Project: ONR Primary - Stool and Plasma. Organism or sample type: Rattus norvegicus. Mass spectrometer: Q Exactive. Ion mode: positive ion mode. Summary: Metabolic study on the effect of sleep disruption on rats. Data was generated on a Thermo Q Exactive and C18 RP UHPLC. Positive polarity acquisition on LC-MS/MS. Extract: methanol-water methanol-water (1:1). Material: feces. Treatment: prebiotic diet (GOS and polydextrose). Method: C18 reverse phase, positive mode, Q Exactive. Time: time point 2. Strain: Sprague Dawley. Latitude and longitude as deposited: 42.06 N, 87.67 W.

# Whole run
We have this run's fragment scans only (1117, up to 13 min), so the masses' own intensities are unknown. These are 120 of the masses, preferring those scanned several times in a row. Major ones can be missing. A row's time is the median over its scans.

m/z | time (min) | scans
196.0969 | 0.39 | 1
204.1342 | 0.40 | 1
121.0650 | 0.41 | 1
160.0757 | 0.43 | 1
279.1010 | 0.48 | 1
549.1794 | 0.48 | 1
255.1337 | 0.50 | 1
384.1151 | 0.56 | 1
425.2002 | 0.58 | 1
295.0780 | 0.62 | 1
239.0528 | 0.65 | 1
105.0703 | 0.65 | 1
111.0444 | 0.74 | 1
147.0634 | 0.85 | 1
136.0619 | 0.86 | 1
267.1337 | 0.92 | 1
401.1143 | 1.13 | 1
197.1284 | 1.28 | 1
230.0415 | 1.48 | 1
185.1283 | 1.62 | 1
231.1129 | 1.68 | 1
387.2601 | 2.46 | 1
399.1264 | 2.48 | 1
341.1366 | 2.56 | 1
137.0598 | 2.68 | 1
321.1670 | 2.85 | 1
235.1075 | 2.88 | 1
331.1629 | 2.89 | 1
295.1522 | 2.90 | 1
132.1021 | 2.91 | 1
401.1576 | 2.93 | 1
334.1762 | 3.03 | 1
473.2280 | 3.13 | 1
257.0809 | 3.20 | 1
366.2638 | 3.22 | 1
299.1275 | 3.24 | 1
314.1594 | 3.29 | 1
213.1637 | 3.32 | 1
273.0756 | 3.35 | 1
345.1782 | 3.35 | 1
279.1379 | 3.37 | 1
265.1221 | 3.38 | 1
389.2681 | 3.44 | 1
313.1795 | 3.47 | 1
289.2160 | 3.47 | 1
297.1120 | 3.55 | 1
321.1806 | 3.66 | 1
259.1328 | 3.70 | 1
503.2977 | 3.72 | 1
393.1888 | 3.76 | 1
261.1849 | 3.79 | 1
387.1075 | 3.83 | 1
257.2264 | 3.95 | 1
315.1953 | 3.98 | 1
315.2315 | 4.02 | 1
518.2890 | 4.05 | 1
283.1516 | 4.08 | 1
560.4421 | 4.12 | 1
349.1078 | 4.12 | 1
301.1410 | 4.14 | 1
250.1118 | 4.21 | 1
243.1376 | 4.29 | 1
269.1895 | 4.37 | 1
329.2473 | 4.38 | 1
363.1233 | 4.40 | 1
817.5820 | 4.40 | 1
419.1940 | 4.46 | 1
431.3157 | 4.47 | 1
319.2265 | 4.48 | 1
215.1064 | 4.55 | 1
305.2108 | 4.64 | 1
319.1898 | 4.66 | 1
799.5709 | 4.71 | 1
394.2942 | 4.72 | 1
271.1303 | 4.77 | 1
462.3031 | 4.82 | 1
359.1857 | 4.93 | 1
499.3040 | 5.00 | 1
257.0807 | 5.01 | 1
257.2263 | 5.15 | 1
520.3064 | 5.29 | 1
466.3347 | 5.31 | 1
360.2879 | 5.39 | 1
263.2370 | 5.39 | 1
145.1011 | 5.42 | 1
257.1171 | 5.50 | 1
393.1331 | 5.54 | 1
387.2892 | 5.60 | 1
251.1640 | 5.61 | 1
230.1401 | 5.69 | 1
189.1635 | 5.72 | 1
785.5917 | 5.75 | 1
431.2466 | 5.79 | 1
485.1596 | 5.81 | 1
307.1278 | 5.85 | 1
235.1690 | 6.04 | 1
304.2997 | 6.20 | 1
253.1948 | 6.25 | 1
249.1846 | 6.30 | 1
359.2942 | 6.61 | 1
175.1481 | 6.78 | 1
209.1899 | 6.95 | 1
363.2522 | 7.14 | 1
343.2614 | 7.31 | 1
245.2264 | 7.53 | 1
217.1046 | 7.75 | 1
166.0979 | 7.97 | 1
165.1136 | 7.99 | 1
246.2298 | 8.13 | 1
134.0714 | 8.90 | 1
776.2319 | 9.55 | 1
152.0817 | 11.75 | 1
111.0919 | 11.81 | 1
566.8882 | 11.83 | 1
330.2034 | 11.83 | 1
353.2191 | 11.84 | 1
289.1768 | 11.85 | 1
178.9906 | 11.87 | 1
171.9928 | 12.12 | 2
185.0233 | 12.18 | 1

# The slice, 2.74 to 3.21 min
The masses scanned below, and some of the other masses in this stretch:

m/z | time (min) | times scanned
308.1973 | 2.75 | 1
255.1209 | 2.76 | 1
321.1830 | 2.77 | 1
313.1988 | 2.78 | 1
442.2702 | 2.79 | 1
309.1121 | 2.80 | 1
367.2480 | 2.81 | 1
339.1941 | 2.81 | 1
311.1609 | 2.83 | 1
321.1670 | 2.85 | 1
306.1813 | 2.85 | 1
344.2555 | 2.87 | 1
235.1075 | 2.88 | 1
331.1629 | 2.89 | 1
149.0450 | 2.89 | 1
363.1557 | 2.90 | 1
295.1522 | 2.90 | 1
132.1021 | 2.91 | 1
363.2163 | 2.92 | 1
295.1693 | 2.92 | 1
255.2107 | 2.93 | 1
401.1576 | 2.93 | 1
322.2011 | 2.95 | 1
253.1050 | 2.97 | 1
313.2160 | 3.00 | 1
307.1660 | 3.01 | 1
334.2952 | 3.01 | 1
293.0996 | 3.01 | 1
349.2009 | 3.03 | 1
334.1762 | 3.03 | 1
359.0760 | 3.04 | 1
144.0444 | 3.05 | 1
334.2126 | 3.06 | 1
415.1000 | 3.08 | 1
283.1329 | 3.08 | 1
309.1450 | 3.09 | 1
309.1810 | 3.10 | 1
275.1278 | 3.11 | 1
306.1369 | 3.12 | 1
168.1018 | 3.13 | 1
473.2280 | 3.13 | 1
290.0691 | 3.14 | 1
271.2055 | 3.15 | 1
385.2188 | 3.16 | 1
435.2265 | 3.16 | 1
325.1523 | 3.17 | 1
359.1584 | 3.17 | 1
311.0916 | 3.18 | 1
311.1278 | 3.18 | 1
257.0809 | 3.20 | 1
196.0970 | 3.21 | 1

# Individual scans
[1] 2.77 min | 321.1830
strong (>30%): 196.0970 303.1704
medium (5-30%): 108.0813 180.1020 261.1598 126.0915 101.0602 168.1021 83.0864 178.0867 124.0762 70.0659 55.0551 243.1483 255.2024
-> By mass alone: 126.0915 C7H12NO+, 124.0762 C7H10NO+, 108.0813 C7H10N+, 101.0602 C5H9O2+. No confident formula. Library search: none.

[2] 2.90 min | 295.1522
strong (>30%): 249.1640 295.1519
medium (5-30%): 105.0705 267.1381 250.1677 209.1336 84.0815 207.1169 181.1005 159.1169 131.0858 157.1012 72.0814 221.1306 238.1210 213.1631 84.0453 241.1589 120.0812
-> By mass alone: 159.1169 C12H15+, 157.1012 C12H13+, 131.0858 C10H11+, 120.0812 C8H10N+, 105.0705 C8H9+, 84.0815 C5H10N+, 72.0814 C4H10N+. No confident formula. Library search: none.

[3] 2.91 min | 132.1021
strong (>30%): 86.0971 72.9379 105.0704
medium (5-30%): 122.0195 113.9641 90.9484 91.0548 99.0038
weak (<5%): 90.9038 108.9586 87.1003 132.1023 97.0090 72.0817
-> Ion C6H14NO2+, likely [M+H]+ of C6H13NO2; structure open. Much of the strong signal is not assigned to this ion.

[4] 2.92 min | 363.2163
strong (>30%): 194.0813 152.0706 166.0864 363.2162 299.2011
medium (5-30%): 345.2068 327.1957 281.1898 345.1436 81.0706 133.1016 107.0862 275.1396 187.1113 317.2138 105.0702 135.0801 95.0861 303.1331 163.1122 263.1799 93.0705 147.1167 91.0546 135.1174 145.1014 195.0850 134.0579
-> Ion C21H31O5+, likely [M+H]+ of C21H30O5; structure open.

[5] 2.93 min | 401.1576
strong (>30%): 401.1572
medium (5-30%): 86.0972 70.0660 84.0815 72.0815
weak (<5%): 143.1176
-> By mass alone: 86.0972 C5H12N+, 84.0815 C5H10N+, 72.0815 C4H10N+. No confident formula. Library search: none.

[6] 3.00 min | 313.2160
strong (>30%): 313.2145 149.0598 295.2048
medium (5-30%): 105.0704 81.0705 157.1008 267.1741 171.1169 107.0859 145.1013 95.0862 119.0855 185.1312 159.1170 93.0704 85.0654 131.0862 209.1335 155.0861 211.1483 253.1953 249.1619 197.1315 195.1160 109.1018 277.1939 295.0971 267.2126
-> Losses from the precursor: C2H6O to 267.1741, C2H4O2 to 253.1953. By mass alone: 171.1169 C13H15+, 159.1170 C12H15+, 155.0861 C12H11+, 145.1013 C11H13+, 131.0862 C10H11+, 119.0855 C9H11+, 109.1018 C8H13+, 107.0859 C8H11+, 105.0704 C8H9+, 95.0862 C7H11+, 93.0704 C7H9+, 85.0654 C5H9O+, 81.0705 C6H9+. No confident formula. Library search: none.

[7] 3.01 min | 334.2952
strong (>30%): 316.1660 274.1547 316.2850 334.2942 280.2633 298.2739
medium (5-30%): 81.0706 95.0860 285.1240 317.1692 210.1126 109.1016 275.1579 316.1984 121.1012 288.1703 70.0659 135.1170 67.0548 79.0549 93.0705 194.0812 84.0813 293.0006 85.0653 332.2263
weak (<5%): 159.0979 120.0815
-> Losses from the precursor: H2O to 316.2850, 2 H2O to 298.2739, 3 H2O to 280.2633. By mass alone: 121.1012 C9H13+, 109.1016 C8H13+, 95.0860 C7H11+, 93.0705 C7H9+, 85.0653 C5H9O+, 84.0813 C5H10N+, 81.0706 C6H9+, 79.0549 C6H7+, 67.0548 C5H7+. No confident formula. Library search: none.

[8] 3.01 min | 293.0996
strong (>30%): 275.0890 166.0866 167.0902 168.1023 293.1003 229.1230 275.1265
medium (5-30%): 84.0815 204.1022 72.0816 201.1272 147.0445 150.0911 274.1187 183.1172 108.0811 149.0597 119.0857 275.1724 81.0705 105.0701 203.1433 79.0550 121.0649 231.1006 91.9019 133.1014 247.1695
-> Losses from the precursor: H2O to 275.0890. By mass alone: 133.1014 C10H13+, 121.0649 C8H9O+, 119.0857 C9H11+, 108.0811 C7H10N+, 105.0701 C8H9+, 84.0815 C5H10N+, 81.0705 C6H9+, 79.0550 C6H7+, 72.0816 C4H10N+. No confident formula. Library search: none.

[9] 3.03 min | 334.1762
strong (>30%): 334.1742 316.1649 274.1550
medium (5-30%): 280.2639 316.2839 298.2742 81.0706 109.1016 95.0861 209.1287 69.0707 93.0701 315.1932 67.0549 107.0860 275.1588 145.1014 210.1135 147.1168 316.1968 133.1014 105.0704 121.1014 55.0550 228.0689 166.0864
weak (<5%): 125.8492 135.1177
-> Losses from the precursor: C2H4O2 to 274.1550. By mass alone: 147.1168 C11H15+, 145.1014 C11H13+, 135.1177 C10H15+, 133.1014 C10H13+, 121.1014 C9H13+, 109.1016 C8H13+, 107.0860 C8H11+, 105.0704 C8H9+, 95.0861 C7H11+, 93.0701 C7H9+, 81.0706 C6H9+, 67.0549 C5H7+. No confident formula. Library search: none.

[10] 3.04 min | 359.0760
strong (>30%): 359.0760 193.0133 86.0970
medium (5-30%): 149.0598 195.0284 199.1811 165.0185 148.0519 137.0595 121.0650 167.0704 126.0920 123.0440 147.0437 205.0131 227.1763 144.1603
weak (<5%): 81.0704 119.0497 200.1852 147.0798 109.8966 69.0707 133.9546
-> By mass alone: 126.0920 C7H12NO+, 123.0440 C7H7O2+, 121.0650 C8H9O+, 86.0970 C5H12N+, 81.0704 C6H9+. No confident formula. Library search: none.

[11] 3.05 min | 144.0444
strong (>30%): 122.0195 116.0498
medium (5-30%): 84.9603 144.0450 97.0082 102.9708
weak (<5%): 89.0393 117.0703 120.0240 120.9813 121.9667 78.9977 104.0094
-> Ion formula probably C9H6NO+. A better scan would help confirm this. Much of the strong signal is not assigned to this ion.

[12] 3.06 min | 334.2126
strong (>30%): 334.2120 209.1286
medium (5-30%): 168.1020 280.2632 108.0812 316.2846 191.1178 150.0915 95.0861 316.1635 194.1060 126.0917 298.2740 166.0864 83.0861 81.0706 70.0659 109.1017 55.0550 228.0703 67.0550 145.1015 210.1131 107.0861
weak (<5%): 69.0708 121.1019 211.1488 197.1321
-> Ion formula probably C18H28N3O3+. This ion alone may not settle the call.
Annotated peaks: 334.2120 C18H28N3O3+ precursor | 211.1488 C16H19+ | 210.1131 C11H16NO3+ | 209.1286 C11H17N2O2+ | 197.1321 C15H17+ | 194.1060 C10H14N2O2+• | 191.1178 C11H15N2O+ | 168.1020 C9H14NO2+ | 166.0864 C9H12NO2+ | 150.0915 C9H12NO+ | 145.1015 C11H13+ | 126.0917 C7H12NO+ | 121.1019 C9H13+ | 109.1017 C8H13+ | 108.0812 C7H10N+ | 107.0861 C8H11+ | 95.0861 C7H11+ | 83.0861 C6H11+ | 81.0706 C6H9+ | 70.0659 C4H8N+ | 69.0708 C5H9+ | 67.0550 C5H7+ | 55.0550 C4H7+

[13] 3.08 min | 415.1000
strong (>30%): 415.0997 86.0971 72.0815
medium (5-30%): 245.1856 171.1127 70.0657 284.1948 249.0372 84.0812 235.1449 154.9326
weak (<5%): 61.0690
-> By mass alone: 86.0971 C5H12N+, 84.0812 C5H10N+, 72.0815 C4H10N+, 70.0657 C4H8N+. No confident formula. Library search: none.

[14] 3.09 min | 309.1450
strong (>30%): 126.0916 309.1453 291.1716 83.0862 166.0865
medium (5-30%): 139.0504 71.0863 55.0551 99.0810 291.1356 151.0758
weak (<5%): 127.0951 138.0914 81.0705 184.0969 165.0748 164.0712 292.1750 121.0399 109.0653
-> Ion C15H21N2O5+, likely [M+H]+ of C15H20N2O5; structure open. A better scan would help confirm this.
Annotated peaks: 309.1453 C15H21N2O5+ precursor | 291.1356 C15H19N2O4+ loss of H2O | 166.0865 C9H12NO2+ | 151.0758 C9H11O2+ | 139.0504 C6H7N2O2+ | 126.0916 C7H12NO+ | 99.0810 C6H11O+ | 83.0862 C6H11+ | 71.0863 C5H11+ | 55.0551 C4H7+

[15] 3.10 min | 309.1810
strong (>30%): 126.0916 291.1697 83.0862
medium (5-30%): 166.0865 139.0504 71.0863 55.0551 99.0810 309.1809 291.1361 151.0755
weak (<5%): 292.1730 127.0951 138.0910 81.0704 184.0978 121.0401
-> Ion formula probably C16H25N2O4+. The call may need more than this one scan.
Annotated peaks: 309.1809 C16H25N2O4+ precursor | 166.0865 C9H12NO2+ | 151.0755 C9H11O2+ | 139.0504 C6H7N2O2+ | 126.0916 C7H12NO+ | 99.0810 C6H11O+ | 83.0862 C6H11+ | 71.0863 C5H11+ | 55.0551 C4H7+

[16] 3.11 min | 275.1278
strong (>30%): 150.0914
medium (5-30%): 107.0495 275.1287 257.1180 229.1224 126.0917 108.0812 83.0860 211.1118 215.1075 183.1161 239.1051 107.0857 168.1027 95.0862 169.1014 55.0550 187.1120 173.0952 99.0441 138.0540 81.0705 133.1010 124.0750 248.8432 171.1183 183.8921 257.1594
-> Ion formula probably C16H19O4+.

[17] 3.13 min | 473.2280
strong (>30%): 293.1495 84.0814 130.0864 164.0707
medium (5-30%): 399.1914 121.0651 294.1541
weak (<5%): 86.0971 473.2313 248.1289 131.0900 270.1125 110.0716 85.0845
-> Tentative formulas, best first: C25H33N2O7+ 0.56. Assuming C25H33N2O7+: fragments: 399.1914 C22H27N2O5+, 293.1495 C15H21N2O4+, 248.1289 C14H18NO3+, 164.0707 C9H10NO2+, 130.0864 C6H12NO2+, 121.0651 C8H9O+, 86.0971 C5H12N+, 84.0814 C5H10N+. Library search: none.

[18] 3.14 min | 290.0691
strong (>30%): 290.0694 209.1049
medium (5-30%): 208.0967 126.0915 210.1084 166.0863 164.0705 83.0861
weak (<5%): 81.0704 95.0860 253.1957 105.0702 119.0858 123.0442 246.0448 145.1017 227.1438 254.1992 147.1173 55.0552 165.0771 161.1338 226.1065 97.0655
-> Tentative formulas, best first: C11H16NO6S+ 0.78. Top candidate: [M+H]+ of C11H15NO6S. Assuming C11H16NO6S+: assigned product ions: 208.0967 C11H14NO3+, 166.0863 C9H12NO2+, 164.0705 C9H10NO2+, 126.0915 C7H12NO+, 83.0861 C6H11+, 81.0704 C6H9+. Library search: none.

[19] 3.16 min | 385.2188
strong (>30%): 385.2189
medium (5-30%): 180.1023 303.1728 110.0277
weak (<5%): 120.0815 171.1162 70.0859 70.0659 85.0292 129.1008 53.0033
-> By mass alone: 120.0815 C8H10N+, 85.0292 C4H5O2+. No confident formula. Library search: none.

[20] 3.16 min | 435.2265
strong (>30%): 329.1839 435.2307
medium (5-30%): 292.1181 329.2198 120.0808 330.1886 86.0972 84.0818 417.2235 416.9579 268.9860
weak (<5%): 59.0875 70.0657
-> Ion formula probably C24H32N2NaO4+. This ion alone may not settle the call.
Annotated peaks: 435.2307 C24H32N2NaO4+ precursor | 329.1839 C17H26N2NaO3+ | 292.1181 C16H17N2NaO2+• | 120.0808 C8H10N+ | 86.0972 C5H12N+ | 84.0818 C5H10N+ | 70.0657 C4H8N+

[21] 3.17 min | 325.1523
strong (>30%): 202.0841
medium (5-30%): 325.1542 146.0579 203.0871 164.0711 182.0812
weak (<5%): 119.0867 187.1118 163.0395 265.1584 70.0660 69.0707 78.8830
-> Ion formula probably C17H22N2NaO3+. A better scan would help confirm this.
Annotated peaks: 325.1542 C17H22N2NaO3+ precursor | 202.0841 C10H13NNaO2+ | 187.1118 C13H15O+ | 182.0812 C9H12NO3+ | 164.0711 C9H10NO2+ | 163.0395 C9H7O3+ | 146.0579 C7H9NNaO+ | 119.0867 C9H11+

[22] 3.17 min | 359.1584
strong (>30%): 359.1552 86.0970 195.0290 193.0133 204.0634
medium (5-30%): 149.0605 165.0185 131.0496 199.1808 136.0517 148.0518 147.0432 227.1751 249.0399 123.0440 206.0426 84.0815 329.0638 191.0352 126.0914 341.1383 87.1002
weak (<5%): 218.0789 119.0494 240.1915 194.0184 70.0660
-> By mass alone: 126.0914 C7H12NO+, 123.0440 C7H7O2+, 86.0970 C5H12N+, 84.0815 C5H10N+. No confident formula. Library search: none.

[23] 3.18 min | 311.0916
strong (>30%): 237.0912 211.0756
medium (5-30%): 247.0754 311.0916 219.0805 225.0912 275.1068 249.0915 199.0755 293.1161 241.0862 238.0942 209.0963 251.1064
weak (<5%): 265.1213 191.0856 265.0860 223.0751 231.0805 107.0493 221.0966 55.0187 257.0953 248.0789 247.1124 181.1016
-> The ion is C18H15O5+. A better scan would help confirm this.
Annotated peaks: 311.0916 C18H15O5+ precursor | 249.0915 C17H13O2+ loss of CH2O3 | 247.0754 C17H11O2+ loss of CH2O2 + H2O | 241.0862 C15H13O3+ loss of C3H2O2 | 237.0912 C16H13O2+ loss of C2H2O3 | 225.0912 C15H13O2+ loss of C3H2O3 | 219.0805 C16H11O+ loss of C2H4O4 | 211.0756 C14H11O2+ | 209.0963 C15H13O+ | 199.0755 C13H11O2+

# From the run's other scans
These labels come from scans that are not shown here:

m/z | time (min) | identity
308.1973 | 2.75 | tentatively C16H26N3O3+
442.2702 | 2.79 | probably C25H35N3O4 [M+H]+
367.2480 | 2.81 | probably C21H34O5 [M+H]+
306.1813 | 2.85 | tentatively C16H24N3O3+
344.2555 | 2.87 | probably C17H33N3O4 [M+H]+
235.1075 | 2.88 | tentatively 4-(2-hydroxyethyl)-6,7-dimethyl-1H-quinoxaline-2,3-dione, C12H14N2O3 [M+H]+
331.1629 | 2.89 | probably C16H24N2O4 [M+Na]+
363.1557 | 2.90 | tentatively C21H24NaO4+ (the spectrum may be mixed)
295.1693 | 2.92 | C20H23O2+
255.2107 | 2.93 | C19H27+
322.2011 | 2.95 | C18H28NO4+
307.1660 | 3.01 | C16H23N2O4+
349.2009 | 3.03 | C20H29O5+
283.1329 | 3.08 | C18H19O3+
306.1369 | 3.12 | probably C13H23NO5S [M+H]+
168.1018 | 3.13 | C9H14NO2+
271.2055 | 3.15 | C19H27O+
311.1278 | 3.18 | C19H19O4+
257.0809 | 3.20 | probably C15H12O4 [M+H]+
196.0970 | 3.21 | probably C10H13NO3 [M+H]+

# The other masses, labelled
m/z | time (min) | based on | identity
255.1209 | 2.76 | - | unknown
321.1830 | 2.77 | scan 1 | unknown
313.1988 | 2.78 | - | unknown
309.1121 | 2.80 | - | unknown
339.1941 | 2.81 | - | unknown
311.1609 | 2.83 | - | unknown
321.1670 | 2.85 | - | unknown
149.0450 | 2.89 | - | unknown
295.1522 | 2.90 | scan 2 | unknown
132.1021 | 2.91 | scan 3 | probably C6H13NO2 [M+H]+ (the spectrum may be mixed)
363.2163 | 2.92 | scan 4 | probably C21H30O5 [M+H]+
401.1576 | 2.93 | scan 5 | unknown
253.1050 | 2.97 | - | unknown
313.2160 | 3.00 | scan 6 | unknown
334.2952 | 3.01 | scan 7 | unknown
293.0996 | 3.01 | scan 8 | unknown
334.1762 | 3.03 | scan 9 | unknown
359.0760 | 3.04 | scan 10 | unknown
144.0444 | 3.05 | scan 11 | tentatively C9H6NO+ (the spectrum may be mixed)
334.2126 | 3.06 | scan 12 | tentatively C18H28N3O3+
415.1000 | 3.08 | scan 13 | unknown
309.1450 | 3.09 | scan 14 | probably C15H20N2O5 [M+H]+
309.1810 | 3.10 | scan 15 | tentatively C16H25N2O4+
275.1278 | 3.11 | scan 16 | tentatively C16H19O4+
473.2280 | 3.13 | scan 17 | unknown
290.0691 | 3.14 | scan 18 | unknown
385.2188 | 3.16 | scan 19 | unknown
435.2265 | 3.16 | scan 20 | tentatively C24H32N2NaO4+
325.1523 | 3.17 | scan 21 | tentatively C17H22N2NaO3+
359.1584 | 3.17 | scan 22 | unknown
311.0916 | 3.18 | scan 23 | probably C18H15O5+